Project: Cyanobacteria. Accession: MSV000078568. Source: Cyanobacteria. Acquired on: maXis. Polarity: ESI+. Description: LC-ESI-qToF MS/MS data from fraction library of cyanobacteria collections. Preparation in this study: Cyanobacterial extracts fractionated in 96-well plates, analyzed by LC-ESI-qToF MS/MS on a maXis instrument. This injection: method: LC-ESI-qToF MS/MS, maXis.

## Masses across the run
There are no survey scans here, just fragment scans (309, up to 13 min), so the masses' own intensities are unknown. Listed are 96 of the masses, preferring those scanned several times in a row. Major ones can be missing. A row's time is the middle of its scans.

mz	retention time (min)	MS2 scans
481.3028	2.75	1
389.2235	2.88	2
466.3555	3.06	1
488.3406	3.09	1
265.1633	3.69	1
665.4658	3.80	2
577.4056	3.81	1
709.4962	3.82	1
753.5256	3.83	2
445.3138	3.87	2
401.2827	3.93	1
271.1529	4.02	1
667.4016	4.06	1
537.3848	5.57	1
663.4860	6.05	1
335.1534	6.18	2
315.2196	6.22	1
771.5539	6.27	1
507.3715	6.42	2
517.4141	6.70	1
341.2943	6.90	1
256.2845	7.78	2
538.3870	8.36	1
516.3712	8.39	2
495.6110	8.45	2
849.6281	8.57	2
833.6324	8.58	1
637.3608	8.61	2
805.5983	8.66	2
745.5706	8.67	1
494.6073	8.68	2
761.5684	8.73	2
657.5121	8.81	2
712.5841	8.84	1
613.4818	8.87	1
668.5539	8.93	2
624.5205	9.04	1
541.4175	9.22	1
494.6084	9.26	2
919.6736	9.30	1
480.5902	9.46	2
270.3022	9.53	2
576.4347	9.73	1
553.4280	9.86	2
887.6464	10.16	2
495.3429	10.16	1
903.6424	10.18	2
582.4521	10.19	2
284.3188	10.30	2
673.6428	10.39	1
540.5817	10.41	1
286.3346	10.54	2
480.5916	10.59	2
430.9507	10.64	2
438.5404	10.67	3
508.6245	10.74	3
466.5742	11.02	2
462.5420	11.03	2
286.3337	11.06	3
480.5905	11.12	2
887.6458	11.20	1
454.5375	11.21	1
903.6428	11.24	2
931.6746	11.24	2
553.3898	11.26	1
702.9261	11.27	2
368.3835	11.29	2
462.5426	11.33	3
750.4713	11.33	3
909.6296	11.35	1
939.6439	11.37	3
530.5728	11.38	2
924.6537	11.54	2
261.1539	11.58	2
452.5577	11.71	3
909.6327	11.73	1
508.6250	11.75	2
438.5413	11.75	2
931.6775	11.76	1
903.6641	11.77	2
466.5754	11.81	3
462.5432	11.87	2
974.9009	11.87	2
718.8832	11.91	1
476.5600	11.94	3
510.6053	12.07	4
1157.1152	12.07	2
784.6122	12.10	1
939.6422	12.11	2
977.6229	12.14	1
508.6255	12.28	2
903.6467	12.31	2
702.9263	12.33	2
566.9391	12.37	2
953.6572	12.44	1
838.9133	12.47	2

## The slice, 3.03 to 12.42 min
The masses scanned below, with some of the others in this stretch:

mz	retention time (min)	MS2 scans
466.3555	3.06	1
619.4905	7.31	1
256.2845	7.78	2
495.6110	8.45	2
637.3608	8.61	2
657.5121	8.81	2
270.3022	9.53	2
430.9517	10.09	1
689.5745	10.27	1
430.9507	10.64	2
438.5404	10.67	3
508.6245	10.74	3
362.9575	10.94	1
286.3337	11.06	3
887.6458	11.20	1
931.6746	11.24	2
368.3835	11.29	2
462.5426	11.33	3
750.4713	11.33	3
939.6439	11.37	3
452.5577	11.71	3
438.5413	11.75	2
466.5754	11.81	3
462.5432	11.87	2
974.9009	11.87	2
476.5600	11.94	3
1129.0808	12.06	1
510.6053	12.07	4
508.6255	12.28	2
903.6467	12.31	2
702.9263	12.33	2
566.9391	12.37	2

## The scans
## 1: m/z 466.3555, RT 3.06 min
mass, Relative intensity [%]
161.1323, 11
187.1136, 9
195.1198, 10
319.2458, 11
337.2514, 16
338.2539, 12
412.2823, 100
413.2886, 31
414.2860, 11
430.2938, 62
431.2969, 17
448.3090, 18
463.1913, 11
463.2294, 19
Best ion formula, uncertain: C27H48NO5+. Some main peaks are unassigned, so the spectrum may be mixed.

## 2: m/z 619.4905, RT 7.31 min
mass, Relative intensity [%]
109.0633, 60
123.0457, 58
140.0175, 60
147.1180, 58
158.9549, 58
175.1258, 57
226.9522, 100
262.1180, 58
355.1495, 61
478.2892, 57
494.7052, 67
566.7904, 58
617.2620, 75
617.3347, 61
Best ion formula, uncertain: C38H67O6+. A better scan would help confirm this.

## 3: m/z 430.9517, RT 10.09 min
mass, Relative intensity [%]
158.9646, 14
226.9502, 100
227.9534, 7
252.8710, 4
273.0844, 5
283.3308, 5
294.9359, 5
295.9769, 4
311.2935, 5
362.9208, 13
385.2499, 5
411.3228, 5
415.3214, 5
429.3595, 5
Reads as inorganic or metal-containing ion. A better scan would help confirm this.

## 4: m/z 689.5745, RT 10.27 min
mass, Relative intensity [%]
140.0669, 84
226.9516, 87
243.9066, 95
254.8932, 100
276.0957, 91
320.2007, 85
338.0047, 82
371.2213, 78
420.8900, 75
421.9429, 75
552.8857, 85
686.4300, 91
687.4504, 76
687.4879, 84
Best ion formula, uncertain: C41H78NaO6+. Another ion of the same compound would help confirm this.

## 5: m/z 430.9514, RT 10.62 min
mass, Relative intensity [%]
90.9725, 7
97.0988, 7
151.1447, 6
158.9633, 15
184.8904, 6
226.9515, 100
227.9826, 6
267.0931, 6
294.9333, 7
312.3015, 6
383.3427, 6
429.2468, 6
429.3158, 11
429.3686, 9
Reads as inorganic or metal-containing ion.

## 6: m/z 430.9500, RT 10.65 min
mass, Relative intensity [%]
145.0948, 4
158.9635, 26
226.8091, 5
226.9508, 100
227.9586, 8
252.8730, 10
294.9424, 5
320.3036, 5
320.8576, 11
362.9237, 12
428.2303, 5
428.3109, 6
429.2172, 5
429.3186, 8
Reads as inorganic or metal-containing ion.

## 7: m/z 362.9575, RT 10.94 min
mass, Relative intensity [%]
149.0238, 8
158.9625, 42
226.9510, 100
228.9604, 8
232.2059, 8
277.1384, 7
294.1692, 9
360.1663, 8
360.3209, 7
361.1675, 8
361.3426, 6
Reads as inorganic or metal-containing ion. A better scan would help confirm this.

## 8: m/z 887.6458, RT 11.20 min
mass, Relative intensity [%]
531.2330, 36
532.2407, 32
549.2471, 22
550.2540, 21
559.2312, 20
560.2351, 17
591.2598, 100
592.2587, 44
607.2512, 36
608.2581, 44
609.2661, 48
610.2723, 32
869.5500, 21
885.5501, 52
Best ion formula, uncertain: C54H88NaO8+. A better scan would help confirm this. Some main peaks are unassigned, so the spectrum may be mixed.

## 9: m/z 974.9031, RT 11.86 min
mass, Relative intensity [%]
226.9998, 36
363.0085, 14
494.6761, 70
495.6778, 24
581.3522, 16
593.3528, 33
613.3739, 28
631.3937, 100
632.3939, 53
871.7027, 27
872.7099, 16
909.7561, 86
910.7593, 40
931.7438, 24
Best ion formula, uncertain: C62H120NO6+. A better scan would help confirm this. Some main peaks are unassigned, so the spectrum may be mixed.

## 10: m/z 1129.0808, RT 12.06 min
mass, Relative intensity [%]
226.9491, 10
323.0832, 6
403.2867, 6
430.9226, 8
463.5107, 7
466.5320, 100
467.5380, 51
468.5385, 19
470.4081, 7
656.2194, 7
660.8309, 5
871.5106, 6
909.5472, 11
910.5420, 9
Best ion formula, uncertain: C68H142N3O8+. Another ion of the same compound would help confirm this.
Peaks: 470.4081 C30H52N3O+ | 466.5320 C32H68N+

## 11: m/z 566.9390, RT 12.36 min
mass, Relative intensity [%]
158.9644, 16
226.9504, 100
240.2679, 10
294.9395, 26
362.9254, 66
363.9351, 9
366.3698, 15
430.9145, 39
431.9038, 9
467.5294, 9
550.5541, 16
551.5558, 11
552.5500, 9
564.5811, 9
Reads as inorganic or metal-containing ion. A better scan would help confirm this.

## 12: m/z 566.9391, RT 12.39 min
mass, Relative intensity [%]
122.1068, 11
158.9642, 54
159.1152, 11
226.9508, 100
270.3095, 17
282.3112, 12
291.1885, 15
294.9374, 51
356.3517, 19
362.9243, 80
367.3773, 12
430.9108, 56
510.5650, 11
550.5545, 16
Reads as inorganic or metal-containing ion. A better scan would help confirm this.

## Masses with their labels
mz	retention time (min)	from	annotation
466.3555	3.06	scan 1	tentatively C27H48NO5+ (the spectrum may be mixed)
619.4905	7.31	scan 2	tentatively C38H67O6+
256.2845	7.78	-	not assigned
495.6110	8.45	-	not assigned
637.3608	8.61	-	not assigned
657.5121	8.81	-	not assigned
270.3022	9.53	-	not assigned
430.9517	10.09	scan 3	probably an inorganic or metal-containing ion
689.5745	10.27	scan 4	tentatively C41H78NaO6+
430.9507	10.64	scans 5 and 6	probably an inorganic or metal-containing ion
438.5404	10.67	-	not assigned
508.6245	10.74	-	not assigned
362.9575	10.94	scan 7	probably an inorganic or metal-containing ion
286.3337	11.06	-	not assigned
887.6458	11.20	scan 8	tentatively C54H88NaO8+ (the spectrum may be mixed)
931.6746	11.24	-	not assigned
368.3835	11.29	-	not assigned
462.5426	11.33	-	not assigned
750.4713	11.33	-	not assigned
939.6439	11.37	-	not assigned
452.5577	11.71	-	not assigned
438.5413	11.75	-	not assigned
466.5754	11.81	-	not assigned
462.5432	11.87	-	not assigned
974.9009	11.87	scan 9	tentatively C62H120NO6+ (the spectrum may be mixed)
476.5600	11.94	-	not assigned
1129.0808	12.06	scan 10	tentatively C68H142N3O8+
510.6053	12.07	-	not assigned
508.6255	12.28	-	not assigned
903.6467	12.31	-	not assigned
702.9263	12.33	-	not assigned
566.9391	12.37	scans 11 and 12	probably an inorganic or metal-containing ion